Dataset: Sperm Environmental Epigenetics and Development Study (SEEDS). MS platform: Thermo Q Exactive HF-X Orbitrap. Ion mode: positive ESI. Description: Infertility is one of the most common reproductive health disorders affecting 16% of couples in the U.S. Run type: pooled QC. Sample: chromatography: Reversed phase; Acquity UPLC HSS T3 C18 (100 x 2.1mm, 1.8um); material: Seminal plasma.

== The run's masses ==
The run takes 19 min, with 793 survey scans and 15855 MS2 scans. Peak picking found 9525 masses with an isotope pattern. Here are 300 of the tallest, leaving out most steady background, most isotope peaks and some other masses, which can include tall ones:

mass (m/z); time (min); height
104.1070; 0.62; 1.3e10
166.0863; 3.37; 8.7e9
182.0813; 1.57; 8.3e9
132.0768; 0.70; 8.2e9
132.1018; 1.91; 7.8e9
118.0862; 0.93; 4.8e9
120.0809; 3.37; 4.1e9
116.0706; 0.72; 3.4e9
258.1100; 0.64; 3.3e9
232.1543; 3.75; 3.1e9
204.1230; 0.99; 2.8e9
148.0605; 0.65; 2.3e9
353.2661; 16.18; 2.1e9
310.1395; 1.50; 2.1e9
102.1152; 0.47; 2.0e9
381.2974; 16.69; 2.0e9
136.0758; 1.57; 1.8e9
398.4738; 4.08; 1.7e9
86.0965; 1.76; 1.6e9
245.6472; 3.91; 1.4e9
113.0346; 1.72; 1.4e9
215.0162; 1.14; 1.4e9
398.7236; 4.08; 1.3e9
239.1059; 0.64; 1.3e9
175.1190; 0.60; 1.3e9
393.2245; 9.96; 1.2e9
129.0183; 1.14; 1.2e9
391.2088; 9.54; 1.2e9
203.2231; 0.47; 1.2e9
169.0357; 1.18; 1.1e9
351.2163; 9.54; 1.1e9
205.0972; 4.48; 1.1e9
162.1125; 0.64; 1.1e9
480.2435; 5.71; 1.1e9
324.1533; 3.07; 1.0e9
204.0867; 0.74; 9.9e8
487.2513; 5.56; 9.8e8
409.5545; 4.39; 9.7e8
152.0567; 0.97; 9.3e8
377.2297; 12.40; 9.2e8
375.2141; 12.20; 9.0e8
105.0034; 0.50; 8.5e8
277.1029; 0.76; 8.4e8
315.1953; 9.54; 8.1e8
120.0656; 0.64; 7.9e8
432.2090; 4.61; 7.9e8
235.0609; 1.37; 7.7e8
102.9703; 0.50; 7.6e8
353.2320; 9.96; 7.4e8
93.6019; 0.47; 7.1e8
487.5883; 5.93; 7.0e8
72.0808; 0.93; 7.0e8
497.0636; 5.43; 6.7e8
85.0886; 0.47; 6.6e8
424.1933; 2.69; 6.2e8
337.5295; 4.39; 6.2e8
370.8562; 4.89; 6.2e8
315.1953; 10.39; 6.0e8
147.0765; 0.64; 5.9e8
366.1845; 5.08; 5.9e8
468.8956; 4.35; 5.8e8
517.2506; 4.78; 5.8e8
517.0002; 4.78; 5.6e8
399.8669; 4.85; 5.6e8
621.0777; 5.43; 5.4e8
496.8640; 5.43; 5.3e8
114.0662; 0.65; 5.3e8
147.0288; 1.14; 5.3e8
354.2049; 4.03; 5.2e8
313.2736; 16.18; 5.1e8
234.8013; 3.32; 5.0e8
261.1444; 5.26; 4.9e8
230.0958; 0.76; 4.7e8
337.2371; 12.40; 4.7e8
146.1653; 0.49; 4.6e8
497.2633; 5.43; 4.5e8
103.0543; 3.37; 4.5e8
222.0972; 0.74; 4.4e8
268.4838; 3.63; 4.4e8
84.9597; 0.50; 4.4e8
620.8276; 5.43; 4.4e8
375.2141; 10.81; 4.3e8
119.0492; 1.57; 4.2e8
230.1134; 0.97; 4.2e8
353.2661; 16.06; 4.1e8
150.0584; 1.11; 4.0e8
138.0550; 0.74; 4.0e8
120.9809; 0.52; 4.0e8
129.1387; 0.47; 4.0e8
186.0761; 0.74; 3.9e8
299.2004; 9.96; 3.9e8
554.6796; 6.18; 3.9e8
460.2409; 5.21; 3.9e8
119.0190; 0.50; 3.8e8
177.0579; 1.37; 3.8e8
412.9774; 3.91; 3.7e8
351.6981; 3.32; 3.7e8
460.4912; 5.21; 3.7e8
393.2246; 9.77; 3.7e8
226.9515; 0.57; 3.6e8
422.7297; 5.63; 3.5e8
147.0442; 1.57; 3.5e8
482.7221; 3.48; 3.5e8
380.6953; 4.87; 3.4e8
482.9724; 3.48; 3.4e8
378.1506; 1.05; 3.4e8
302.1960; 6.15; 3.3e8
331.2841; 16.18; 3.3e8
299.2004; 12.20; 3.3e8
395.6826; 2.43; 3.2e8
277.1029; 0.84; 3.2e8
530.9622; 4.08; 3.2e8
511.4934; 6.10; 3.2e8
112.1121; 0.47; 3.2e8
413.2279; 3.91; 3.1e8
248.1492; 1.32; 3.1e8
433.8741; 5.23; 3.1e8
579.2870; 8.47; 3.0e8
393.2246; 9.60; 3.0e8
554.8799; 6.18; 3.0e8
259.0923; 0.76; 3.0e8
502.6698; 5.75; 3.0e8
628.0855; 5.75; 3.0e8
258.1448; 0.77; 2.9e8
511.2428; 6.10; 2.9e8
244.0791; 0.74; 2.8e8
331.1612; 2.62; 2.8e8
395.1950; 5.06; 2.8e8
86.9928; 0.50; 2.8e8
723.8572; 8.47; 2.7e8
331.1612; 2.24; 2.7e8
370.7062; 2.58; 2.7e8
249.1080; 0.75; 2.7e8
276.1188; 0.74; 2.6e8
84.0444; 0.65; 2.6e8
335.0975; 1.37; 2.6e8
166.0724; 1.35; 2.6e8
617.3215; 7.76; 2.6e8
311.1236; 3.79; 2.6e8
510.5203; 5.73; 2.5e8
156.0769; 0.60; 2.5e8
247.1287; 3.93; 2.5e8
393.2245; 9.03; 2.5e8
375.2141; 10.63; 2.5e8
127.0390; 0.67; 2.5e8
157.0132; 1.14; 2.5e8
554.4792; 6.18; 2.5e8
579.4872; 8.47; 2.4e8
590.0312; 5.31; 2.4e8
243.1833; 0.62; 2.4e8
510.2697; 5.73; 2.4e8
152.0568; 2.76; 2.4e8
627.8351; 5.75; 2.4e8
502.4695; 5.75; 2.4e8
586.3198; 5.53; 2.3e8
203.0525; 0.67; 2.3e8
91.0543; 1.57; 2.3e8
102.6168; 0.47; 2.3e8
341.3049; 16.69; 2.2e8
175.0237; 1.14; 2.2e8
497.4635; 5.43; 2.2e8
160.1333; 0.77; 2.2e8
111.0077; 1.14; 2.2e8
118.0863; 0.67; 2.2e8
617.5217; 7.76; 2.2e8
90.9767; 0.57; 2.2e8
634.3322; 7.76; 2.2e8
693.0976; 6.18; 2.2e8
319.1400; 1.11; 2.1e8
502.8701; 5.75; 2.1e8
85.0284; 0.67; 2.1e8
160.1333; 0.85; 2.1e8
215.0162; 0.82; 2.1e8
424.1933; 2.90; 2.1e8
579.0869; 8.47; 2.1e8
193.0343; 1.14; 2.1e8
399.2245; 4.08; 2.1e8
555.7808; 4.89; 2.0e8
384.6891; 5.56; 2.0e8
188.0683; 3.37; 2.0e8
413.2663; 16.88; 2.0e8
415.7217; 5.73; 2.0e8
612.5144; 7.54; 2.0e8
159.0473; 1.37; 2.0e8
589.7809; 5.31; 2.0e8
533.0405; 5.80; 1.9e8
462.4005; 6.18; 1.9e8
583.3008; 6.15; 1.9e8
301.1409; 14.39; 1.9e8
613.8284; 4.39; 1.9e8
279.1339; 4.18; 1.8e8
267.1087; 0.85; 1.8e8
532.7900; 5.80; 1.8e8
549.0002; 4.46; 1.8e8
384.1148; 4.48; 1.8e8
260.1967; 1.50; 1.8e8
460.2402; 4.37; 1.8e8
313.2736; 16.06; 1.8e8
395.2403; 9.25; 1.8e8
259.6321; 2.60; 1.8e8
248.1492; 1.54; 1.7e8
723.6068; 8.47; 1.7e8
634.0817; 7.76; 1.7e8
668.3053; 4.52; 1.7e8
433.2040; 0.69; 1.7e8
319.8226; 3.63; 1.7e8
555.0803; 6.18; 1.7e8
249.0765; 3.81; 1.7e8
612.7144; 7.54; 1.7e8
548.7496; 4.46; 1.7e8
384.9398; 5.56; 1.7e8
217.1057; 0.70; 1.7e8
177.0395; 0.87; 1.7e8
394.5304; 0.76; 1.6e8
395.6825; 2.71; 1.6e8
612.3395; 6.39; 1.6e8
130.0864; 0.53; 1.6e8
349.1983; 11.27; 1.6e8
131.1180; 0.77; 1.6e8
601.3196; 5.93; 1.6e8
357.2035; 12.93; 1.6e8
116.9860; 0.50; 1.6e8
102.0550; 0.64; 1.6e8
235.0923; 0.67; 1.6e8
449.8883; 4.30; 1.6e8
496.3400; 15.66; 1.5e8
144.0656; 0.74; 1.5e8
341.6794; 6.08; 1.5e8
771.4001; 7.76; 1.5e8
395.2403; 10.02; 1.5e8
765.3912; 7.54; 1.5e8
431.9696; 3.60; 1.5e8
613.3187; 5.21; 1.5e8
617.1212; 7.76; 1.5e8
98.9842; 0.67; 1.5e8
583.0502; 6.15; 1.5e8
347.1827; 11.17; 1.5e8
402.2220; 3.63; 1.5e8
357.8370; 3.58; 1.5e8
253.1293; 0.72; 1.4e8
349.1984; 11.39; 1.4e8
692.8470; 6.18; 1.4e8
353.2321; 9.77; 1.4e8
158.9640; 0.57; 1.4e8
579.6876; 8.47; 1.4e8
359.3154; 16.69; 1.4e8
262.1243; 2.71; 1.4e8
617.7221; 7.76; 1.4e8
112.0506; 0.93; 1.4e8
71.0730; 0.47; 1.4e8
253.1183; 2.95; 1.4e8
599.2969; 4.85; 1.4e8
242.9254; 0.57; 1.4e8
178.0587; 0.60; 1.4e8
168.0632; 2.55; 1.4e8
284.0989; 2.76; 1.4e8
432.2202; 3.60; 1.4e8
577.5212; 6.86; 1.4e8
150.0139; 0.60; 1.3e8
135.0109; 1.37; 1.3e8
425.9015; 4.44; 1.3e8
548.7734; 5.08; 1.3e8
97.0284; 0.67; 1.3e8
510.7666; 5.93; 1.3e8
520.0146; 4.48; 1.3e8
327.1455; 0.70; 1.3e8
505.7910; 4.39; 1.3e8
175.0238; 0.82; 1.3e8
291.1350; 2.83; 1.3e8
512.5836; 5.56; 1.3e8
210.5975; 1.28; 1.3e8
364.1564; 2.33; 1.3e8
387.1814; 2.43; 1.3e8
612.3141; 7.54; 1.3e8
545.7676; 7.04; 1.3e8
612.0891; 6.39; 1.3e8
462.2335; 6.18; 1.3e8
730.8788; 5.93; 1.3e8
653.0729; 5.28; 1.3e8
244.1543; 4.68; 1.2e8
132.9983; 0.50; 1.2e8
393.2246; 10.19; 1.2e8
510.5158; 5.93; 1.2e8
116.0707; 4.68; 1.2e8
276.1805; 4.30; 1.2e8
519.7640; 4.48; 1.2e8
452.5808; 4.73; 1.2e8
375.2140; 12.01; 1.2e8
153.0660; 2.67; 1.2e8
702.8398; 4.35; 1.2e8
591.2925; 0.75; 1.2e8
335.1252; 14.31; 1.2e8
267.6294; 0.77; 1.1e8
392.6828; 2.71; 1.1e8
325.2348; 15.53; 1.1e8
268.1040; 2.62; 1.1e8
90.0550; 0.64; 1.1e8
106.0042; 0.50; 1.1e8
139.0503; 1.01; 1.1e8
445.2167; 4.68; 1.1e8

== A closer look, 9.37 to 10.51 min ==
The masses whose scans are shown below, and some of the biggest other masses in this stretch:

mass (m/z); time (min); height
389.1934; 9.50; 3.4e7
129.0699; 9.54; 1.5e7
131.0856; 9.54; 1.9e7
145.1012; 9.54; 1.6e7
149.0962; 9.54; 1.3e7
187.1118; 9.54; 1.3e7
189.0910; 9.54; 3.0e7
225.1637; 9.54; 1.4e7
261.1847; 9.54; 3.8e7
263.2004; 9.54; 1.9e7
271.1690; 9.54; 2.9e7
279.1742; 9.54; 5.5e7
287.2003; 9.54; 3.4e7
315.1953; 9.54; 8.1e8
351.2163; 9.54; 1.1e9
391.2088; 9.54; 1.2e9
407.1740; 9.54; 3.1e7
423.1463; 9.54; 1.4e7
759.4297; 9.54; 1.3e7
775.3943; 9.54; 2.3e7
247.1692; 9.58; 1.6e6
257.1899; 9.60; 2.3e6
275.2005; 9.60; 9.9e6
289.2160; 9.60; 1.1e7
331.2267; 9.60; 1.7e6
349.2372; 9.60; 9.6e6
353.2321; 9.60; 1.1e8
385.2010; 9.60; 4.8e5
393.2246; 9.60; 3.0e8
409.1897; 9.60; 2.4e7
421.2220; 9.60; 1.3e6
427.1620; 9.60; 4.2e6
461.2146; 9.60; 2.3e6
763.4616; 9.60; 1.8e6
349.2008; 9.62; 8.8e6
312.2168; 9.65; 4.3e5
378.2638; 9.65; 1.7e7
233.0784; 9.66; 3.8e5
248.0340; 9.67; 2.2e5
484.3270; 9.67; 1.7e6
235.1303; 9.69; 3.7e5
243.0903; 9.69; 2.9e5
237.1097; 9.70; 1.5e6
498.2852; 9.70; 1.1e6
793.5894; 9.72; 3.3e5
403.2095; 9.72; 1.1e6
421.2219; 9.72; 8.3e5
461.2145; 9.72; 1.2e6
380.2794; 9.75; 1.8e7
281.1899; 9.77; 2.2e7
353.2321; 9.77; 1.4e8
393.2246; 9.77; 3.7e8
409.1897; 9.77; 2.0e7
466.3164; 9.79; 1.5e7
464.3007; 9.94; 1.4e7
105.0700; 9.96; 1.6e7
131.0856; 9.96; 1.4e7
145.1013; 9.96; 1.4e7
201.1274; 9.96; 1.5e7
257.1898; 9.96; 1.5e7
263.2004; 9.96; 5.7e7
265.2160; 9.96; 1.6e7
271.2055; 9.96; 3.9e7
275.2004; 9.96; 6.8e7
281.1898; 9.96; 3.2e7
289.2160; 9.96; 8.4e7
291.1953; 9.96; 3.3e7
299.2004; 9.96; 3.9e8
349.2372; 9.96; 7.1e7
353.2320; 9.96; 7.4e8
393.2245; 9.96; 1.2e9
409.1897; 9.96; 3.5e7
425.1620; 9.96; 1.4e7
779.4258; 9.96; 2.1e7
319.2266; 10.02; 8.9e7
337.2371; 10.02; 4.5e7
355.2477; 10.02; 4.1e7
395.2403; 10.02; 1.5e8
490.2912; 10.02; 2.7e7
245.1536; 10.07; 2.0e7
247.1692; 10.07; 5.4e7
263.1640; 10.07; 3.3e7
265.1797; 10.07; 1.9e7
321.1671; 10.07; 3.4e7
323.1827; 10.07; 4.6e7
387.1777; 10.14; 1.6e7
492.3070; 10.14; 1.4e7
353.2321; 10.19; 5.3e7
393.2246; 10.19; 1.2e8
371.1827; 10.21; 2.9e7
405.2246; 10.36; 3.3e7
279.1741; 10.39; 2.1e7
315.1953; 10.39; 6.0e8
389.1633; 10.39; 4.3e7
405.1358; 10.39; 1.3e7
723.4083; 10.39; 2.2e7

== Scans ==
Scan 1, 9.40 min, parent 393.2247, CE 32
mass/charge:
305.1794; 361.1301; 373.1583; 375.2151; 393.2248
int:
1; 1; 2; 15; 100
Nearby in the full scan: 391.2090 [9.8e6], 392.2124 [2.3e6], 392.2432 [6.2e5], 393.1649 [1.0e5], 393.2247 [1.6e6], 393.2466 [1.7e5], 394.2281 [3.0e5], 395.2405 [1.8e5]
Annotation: The ion is C20H34NaO6+.
Annotated peaks: 375.2151 C20H32NaO5+ | 393.2248 C20H34NaO6+ precursor
Ranked candidates for C20H34O6 [M+Na]+: 6-keto-PGF1a, CCCCCC(O)C=CC1C(O)CC(O)C1CC(=O)CCCCC(=O)O: 36% | grayanotoxin III, CC1(O)CC23CC(O)C4(O)C(CC(O)C4(C)C)C(C)(O)C2CCC1C3O: 5% | Kalmanol, CC1(O)CC2(O)CC(O)C3(O)C(CC(O)C3(C)C)C(C)(O)C3CCC1C32: 4% | something else: 55%

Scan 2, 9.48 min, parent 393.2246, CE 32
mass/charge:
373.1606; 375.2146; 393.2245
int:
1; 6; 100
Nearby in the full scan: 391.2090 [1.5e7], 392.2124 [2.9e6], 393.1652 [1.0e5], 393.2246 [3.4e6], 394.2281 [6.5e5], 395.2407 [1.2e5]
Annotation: The ion is C20H34NaO6+. This scan alone may not settle the call.
Annotated peaks: 375.2146 C20H32NaO5+ | 393.2245 C20H34NaO6+ precursor
Ranked candidates for C20H34O6 [M+Na]+: 6-keto-PGF1a, CCCCCC(O)C=CC1C(O)CC(O)C1CC(=O)CCCCC(=O)O: 29% | grayanotoxin III, CC1(O)CC23CC(O)C4(O)C(CC(O)C4(C)C)C(C)(O)C2CCC1C3O: 4% | Kalmanol, CC1(O)CC2(O)CC(O)C3(O)C(CC(O)C3(C)C)C(C)(O)C3CCC1C32: 3% | something else: 64%

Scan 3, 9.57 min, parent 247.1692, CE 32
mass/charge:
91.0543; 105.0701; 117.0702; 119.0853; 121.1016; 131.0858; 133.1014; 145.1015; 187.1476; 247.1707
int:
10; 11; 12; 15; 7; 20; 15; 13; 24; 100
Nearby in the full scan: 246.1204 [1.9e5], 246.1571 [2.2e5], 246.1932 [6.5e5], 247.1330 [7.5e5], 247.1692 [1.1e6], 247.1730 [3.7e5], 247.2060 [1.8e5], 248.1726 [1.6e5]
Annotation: The ion is C16H23O2+.
Annotated peaks: 91.0543 C7H7+ | 105.0701 C8H9+ | 117.0702 C9H9+ | 119.0853 C9H11+ | 121.1016 C9H13+ | 131.0858 C10H11+ | 133.1014 C10H13+ | 145.1015 C11H13+ | 187.1476 C14H19+ | 247.1707 C16H23O2+ precursor

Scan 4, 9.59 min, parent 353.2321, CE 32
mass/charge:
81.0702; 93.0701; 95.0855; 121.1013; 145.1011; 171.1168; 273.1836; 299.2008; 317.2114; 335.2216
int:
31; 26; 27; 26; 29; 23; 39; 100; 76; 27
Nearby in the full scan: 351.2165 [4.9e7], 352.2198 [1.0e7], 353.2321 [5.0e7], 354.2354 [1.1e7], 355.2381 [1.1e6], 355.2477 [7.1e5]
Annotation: The ion is C20H33O5+.
Annotated peaks: 81.0702 C6H9+ | 93.0701 C7H9+ | 95.0855 C7H11+ | 121.1013 C9H13+ | 145.1011 C11H13+ | 171.1168 C13H15+ | 299.2008 C20H27O2+ | 317.2114 C20H29O3+ | 335.2216 C20H31O4+

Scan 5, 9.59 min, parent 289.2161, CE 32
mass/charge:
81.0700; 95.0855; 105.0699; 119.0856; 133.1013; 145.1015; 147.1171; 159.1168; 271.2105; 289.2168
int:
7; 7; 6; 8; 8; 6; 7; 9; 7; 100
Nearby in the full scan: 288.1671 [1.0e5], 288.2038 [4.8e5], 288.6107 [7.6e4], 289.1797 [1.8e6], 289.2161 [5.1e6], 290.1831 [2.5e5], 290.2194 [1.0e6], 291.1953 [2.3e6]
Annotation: The ion is C19H29O2+.
Annotated peaks: 81.0700 C6H9+ | 95.0855 C7H11+ | 105.0699 C8H9+ | 119.0856 C9H11+ | 133.1013 C10H13+ | 145.1015 C11H13+ | 147.1171 C11H15+ | 159.1168 C12H15+ | 289.2168 C19H29O2+ precursor

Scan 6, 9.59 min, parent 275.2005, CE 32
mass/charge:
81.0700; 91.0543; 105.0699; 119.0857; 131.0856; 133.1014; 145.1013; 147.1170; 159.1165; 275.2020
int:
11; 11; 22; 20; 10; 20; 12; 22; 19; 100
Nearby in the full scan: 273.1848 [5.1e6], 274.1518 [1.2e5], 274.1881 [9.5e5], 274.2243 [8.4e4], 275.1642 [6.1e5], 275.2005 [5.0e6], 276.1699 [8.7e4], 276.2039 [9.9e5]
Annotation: The ion is C18H27O2+.
Annotated peaks: 81.0700 C6H9+ | 91.0543 C7H7+ | 105.0699 C8H9+ | 119.0857 C9H11+ | 131.0856 C10H11+ | 133.1014 C10H13+ | 145.1013 C11H13+ | 147.1170 C11H15+ | 159.1165 C12H15+ | 275.2020 C18H27O2+ precursor

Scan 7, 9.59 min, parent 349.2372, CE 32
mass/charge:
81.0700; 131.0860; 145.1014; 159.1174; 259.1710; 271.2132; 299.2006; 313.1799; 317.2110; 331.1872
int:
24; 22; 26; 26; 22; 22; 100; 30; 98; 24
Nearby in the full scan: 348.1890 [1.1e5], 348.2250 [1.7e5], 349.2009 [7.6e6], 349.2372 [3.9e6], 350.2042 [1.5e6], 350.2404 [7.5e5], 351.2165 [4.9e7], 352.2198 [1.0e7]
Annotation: The ion is C21H33O4+.
Annotated peaks: 81.0700 C6H9+ | 131.0860 C10H11+ | 145.1014 C11H13+ | 159.1174 C12H15+ | 299.2006 C20H27O2+ | 317.2110 C20H29O3+

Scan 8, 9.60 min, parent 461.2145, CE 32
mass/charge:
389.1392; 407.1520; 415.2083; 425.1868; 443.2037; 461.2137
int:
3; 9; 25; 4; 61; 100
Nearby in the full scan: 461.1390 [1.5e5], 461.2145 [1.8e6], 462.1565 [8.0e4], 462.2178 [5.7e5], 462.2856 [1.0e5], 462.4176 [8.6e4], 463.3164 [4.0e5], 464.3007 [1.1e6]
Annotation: Ion formula probably C23H34NaO8+. This scan alone may not settle the call.
Annotated peaks: 415.2083 C22H32NaO6+ | 443.2037 C23H32NaO7+ | 461.2137 C23H34NaO8+ precursor

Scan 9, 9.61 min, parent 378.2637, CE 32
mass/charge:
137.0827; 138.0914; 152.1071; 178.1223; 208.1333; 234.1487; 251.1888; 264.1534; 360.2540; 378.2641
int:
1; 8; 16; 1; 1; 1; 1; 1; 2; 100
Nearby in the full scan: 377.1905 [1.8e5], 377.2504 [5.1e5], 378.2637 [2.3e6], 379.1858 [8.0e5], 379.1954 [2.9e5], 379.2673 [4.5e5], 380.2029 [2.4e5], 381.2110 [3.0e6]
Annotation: The ion is C22H36NO4+.
Annotated peaks: 138.0914 C8H12NO+ | 152.1071 C9H14NO+ | 178.1223 C11H16NO+ | 208.1333 C12H18NO2+ | 234.1487 C14H20NO2+ | 360.2540 C22H34NO3+ | 378.2641 C22H36NO4+ precursor

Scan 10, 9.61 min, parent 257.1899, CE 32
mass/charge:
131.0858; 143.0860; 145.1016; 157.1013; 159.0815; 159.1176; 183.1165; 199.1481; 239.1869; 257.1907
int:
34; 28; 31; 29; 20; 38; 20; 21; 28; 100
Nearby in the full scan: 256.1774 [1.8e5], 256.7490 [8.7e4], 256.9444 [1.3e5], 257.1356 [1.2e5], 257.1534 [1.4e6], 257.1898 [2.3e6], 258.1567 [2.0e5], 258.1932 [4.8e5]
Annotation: Ion formula probably C18H25O+.
Annotated peaks: 131.0858 C10H11+ | 143.0860 C11H11+ | 145.1016 C11H13+ | 157.1013 C12H13+ | 159.0815 C11H11O+ | 159.1176 C12H15+ | 183.1165 C14H15+ | 199.1481 C15H19+ | 257.1907 C18H25O+ precursor

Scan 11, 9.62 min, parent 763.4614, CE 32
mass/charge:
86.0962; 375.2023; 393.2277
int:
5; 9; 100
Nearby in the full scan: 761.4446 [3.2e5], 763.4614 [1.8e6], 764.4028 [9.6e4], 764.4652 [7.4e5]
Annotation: The ion is C40H68NaO12+. This scan alone may not settle the call.
Annotated peaks: 375.2023 C18H31O8+ | 393.2277 C22H33O6+

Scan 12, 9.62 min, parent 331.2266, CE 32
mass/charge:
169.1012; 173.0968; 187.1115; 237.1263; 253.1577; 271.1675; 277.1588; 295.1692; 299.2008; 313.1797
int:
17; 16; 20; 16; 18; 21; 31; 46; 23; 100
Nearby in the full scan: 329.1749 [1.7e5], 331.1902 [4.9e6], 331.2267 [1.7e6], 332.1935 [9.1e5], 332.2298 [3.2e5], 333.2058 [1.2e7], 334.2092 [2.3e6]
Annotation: The ion is C21H31O3+. This ion alone may not settle the call. The spectrum may be mixed.

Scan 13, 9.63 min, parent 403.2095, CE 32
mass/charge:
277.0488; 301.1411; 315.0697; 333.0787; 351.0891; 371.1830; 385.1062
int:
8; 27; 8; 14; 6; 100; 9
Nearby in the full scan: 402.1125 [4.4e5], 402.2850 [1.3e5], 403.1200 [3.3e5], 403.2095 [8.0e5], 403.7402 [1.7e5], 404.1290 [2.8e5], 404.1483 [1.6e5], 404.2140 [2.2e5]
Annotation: Ion C21H32NaO6+, likely [M+Na]+ of C21H32O6; structure open.
Annotated peaks: 301.1411 C16H22NaO4+ | 371.1830 C20H28NaO5+

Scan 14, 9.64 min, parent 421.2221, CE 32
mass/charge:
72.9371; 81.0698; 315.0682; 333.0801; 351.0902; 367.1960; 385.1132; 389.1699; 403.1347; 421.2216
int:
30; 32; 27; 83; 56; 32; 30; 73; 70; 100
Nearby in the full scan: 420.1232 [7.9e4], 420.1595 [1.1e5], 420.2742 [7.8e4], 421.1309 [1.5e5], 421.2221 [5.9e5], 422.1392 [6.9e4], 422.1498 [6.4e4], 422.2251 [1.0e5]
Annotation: The ion is C23H33O7+. This scan alone may not settle the call. Some main peaks are unassigned, so the spectrum may be mixed.

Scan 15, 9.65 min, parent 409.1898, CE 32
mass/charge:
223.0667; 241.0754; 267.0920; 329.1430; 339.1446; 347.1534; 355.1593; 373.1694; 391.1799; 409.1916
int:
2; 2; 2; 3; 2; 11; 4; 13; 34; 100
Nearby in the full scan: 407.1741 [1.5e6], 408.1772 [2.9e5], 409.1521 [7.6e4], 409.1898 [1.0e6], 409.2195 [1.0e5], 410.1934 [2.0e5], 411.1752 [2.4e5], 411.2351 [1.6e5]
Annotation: Likely metal adduct ion.

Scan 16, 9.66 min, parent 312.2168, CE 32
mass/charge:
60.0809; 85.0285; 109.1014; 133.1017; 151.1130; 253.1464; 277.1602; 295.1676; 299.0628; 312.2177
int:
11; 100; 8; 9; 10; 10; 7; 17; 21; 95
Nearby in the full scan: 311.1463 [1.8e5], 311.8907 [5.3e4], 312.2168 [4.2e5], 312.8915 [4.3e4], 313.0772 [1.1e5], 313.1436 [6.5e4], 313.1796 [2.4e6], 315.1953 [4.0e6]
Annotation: The ion is C17H30NO4+. Likely class: Fatty Acyls.
Annotated peaks: 60.0809 C3H10N+ | 85.0285 C4H5O2+ | 109.1014 C8H13+ | 133.1017 C10H13+ | 312.2177 C17H30NO4+ precursor

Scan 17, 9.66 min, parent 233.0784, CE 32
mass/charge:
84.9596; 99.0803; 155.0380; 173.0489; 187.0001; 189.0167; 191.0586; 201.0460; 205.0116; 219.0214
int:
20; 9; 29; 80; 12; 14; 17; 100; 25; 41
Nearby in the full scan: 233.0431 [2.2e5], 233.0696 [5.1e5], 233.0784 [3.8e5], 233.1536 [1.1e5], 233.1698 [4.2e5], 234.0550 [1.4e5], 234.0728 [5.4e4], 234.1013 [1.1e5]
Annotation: Ion formula probably C11H14NaO4+. This spectrum alone may not be enough to confirm it. Some main peaks are unassigned, so the spectrum may be mixed. The spectrum may be mixed.

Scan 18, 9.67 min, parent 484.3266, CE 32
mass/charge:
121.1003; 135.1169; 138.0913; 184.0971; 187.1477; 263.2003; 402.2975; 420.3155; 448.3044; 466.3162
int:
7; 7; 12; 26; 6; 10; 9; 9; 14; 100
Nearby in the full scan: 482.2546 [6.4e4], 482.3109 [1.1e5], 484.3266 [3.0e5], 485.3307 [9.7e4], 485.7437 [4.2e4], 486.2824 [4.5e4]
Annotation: Ion C26H46NO7+, likely [M+H]+ of C26H45NO7; structure open.
Annotated peaks: 135.1169 C10H15+ | 138.0913 C8H12NO+ | 184.0971 C9H14NO3+ | 187.1477 C14H19+ | 263.2003 C17H27O2+ | 466.3162 C26H44NO6+

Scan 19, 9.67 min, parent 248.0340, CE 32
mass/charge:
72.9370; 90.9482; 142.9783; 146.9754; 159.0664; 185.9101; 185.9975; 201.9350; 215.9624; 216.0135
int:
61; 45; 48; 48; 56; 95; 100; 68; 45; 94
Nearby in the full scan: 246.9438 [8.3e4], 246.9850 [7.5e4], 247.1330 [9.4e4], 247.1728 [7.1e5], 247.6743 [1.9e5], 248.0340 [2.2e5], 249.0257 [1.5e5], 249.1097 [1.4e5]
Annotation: Likely inorganic or metal-containing ion.

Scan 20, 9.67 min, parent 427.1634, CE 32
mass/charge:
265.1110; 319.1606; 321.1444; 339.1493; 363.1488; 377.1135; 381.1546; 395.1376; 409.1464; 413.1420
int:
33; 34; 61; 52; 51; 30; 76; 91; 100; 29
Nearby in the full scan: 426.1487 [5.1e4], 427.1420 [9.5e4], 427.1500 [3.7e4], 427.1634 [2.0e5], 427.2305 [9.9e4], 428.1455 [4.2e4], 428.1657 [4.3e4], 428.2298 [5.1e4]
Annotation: Ion formula probably C21H28KN2O5+. This ion alone may not settle the call. The spectrum may be mixed.

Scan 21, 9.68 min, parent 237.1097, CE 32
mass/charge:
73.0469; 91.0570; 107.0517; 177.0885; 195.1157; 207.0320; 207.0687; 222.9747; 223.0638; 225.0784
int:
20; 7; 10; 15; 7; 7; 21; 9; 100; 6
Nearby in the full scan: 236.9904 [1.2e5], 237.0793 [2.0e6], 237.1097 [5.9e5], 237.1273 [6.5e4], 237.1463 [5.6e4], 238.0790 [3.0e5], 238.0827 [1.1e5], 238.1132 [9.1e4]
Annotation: Likely siloxane background ion. The spectrum may be mixed.

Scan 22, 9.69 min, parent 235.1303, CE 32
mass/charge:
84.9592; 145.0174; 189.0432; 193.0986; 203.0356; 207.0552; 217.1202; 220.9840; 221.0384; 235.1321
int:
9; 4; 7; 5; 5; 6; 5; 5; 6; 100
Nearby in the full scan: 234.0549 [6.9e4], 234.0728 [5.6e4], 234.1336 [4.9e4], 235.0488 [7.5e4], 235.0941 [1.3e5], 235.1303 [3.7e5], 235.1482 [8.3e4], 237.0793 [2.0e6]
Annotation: Ion formula probably C12H20NaO3+. This ion alone may not settle the call.

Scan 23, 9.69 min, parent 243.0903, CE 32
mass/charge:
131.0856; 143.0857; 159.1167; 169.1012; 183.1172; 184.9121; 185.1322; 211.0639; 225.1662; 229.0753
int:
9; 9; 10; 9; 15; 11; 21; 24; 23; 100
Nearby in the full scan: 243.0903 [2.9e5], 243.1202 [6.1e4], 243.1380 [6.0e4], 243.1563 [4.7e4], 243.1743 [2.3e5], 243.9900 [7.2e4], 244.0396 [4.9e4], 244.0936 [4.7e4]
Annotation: Likely metal adduct ion. This scan alone may not settle the call. The spectrum may be mixed.

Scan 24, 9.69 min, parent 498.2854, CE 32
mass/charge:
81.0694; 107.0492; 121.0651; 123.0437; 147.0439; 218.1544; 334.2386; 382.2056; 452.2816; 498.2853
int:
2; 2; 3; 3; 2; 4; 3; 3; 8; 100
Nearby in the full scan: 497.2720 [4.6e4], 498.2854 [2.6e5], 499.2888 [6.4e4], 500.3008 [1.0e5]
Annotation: Ion C29H40NO6+, likely [M+H]+ of C29H39NO6; structure open.
Annotated peaks: 81.0694 C6H9+ | 107.0492 C7H7O+ | 121.0651 C8H9O+ | 123.0437 C7H7O2+ | 147.0439 C9H7O2+ | 218.1544 C14H20NO+ | 334.2386 C20H32NO3+ | 498.2853 C29H40NO6+ precursor

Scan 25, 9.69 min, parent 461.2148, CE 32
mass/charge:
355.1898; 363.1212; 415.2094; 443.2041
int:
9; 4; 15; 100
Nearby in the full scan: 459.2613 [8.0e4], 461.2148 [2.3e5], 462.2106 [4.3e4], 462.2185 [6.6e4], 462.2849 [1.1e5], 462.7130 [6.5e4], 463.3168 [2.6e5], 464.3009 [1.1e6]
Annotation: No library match. Ranked ion formulas (unconfirmed): C23H34NaO8+ 0.76. If right, neutral C23H34O8, [M+Na]+. Assuming C23H34NaO8+: assigned product ions: 443.2041 C23H32NaO7+, 415.2094 C22H32NaO6+, 355.1898 C22H27O4+. Losses from the precursor: H2O to 443.2041, CH2O2 to 415.2094.

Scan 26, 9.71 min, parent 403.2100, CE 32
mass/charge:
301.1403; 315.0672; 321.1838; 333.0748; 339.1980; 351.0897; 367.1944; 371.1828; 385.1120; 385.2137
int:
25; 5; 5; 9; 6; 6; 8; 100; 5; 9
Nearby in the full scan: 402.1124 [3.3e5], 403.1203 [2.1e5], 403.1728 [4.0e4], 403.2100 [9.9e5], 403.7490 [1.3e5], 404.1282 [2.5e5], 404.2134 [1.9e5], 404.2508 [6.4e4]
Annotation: Ion formula probably C23H31O6+. This scan alone may not settle the call.

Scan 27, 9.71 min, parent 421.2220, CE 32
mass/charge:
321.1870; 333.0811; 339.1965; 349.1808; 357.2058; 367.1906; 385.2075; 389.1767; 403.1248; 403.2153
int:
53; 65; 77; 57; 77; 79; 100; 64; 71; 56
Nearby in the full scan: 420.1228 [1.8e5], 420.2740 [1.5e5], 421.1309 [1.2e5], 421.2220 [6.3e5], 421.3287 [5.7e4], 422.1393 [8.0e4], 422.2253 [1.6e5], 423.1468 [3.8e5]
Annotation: Ion formula probably C23H33O7+.

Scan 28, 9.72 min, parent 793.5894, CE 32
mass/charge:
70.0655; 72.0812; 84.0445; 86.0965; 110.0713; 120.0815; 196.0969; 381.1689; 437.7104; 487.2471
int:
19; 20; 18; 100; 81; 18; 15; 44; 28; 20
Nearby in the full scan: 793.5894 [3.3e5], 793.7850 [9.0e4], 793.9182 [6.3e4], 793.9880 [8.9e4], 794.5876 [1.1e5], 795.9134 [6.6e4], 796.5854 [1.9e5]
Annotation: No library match. No confident formula. Small ions: 110.0713 C5H8N3+, 86.0965 C5H12N+, 84.0445 C4H6NO+, 72.0812 C4H10N+, 70.0655 C4H8N+. Often a marker: 110.0713 (histidine immonium), 86.0965 (leucine or isoleucine immonium), 84.0445 (glutamate or glutamine fragment); isomers are possible.

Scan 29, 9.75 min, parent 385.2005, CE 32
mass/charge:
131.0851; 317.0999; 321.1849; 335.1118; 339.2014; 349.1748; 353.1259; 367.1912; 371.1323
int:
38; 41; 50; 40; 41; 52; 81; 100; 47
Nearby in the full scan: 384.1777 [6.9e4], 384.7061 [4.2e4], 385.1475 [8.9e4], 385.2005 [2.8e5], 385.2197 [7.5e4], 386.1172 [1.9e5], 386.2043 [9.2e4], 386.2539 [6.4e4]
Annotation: Ion formula probably C23H29O5+.

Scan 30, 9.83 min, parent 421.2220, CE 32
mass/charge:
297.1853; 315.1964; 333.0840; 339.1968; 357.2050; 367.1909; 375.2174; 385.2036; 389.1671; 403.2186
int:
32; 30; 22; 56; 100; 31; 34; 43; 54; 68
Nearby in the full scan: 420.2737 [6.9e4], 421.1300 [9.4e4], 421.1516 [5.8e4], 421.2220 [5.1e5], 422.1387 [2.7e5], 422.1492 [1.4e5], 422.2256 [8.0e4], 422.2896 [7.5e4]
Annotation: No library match. No confident formula. Losses from the precursor: CH2O2 to 375.2174, 3 H2O to 367.1909.

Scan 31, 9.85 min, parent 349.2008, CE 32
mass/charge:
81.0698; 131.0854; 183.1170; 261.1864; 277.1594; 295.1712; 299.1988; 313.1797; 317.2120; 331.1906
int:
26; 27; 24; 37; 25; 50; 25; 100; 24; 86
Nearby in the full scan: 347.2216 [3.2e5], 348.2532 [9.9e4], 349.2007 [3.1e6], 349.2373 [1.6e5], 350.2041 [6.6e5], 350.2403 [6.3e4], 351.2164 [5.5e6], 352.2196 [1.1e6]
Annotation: The ion is C20H29O5+.
Annotated peaks: 81.0698 C6H9+ | 131.0854 C10H11+ | 183.1170 C14H15+ | 277.1594 C20H21O+ | 313.1797 C20H25O3+ | 331.1906 C20H27O4+

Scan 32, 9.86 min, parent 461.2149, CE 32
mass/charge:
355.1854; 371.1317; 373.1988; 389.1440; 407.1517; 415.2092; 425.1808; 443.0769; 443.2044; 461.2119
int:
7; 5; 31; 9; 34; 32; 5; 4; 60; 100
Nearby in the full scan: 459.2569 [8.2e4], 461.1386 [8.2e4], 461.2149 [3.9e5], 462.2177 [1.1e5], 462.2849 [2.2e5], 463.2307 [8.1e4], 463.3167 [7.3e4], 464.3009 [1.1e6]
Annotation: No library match. No confident formula. Losses from the precursor: H2O to 443.2044, CH2O2 to 415.2092.

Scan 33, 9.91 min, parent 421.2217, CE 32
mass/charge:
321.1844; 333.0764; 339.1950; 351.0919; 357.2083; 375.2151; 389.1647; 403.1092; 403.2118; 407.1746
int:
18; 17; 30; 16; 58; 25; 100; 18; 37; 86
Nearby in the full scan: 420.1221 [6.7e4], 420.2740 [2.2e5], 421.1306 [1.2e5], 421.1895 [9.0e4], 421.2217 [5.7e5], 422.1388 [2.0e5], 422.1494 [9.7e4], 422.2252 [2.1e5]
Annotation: Ion formula probably C23H33O7+. This scan alone may not settle the call.

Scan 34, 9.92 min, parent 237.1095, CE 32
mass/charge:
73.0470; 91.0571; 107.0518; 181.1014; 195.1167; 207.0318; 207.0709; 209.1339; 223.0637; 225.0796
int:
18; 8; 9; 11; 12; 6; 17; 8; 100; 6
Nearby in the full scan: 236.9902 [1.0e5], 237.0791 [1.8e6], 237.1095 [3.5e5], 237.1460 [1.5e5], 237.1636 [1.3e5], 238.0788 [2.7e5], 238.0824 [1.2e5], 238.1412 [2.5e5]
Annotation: Likely siloxane background ion. The spectrum may be mixed.

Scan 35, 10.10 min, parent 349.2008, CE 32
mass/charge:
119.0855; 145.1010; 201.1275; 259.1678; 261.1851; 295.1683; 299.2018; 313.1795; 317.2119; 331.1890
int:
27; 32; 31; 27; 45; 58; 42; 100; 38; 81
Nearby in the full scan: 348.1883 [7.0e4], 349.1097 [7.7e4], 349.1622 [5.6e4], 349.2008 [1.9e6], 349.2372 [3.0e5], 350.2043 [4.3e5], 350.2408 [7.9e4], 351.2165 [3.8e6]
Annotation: The ion is C20H29O5+.
Annotated peaks: 119.0855 C9H11+ | 145.1010 C11H13+ | 201.1275 C14H17O+ | 261.1851 C17H25O2+ | 313.1795 C20H25O3+

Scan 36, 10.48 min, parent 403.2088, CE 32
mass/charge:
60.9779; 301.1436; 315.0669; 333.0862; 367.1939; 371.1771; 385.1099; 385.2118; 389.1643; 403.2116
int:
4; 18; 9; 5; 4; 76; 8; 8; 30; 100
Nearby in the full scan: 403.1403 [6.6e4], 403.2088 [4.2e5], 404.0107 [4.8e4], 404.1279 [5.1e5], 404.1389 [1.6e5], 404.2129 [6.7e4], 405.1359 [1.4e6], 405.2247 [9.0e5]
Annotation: Ion formula probably C21H32NaO6+.

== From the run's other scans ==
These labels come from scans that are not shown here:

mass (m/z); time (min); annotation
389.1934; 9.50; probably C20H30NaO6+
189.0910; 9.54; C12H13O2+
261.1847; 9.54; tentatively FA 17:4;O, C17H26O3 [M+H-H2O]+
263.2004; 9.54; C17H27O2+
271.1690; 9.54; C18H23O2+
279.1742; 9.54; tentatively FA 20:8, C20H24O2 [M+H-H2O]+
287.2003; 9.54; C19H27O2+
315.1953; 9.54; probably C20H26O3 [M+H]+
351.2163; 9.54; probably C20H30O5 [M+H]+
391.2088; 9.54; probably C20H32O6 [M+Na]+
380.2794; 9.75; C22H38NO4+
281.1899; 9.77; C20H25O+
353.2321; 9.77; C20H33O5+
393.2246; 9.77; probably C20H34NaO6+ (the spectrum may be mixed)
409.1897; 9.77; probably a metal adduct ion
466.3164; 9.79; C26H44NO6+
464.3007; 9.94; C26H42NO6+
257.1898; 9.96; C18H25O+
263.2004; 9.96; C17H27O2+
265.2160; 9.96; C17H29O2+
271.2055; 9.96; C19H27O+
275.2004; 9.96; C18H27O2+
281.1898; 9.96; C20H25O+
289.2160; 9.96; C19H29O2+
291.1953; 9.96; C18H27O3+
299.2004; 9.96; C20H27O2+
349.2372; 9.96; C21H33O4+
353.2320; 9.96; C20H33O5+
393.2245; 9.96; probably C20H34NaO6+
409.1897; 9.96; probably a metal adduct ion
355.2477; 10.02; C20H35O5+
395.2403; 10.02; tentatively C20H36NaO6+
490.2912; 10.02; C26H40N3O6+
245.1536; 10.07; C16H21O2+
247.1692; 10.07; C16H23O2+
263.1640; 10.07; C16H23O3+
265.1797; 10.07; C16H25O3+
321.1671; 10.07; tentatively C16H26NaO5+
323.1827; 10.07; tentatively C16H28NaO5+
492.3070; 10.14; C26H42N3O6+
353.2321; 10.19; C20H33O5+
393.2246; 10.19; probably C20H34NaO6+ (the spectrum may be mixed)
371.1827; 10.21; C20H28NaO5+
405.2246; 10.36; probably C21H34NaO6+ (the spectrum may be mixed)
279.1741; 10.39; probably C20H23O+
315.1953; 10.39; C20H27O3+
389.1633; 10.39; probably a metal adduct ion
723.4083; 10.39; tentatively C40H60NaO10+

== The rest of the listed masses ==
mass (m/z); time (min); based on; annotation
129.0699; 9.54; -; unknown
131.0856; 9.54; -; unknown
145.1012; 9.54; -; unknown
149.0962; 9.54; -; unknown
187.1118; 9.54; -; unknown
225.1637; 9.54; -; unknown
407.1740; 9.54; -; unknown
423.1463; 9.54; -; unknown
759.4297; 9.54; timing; probably [2M+Na]+ of the molecule that gives 391.2088 (C20H32O6)
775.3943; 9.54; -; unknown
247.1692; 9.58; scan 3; C16H23O2+
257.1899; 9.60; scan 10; tentatively C18H25O+
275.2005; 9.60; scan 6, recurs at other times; C18H27O2+ (perhaps background, or a peak's tail)
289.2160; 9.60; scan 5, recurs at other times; C19H29O2+ (perhaps background, or a peak's tail)
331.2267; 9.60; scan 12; probably C21H31O3+ (the spectrum may be mixed)
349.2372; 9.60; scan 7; C21H33O4+
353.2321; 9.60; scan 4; C20H33O5+
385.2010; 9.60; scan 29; tentatively C23H29O5+
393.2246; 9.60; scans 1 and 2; C20H34NaO6+
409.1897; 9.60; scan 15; probably a metal adduct ion
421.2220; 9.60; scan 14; probably C23H33O7+ (the spectrum may be mixed)
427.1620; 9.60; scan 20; tentatively C21H28KN2O5+ (the spectrum may be mixed)
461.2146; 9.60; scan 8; tentatively C23H34NaO8+
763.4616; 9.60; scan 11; probably C40H68NaO12+
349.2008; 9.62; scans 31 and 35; C20H29O5+
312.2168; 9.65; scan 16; C17H30NO4+
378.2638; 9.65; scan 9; C22H36NO4+
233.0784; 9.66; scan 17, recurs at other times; tentatively C11H14NaO4+ (the spectrum may be mixed) (perhaps background, or a peak's tail)
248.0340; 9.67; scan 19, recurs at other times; probably an inorganic or metal-containing ion (perhaps background, or a peak's tail)
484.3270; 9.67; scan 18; probably C26H45NO7 [M+H]+
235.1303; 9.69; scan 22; tentatively C12H20NaO3+
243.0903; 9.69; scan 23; probably a metal adduct ion
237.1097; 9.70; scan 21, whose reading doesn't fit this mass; unknown
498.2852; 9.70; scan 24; probably C29H39NO6 [M+H]+
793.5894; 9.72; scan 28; unknown
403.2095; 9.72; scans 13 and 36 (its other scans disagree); probably C21H32O6 [M+Na]+
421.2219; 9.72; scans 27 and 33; tentatively C23H33O7+
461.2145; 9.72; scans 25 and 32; unknown
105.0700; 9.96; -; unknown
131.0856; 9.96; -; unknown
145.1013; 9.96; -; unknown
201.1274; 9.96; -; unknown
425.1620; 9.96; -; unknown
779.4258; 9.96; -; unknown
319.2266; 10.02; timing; probably [M+H-2H2O]+ of the molecule that gives 355.2477 (C20H34O5)
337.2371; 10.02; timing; probably [M+H-H2O]+ of the molecule that gives 355.2477 (C20H34O5)
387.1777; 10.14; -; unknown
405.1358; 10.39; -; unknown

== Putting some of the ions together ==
- At 9.54 min, 2 masses probably come from one molecule, C20H32O6: 391.2088 [M+Na]+ and 759.4297 [2M+Na]+.
- At 10.02 min, 3 masses probably come from one molecule, C20H34O5: 355.2477 [M+H]+, 337.2371 [M+H-H2O]+ and 319.2266 [M+H-2H2O]+.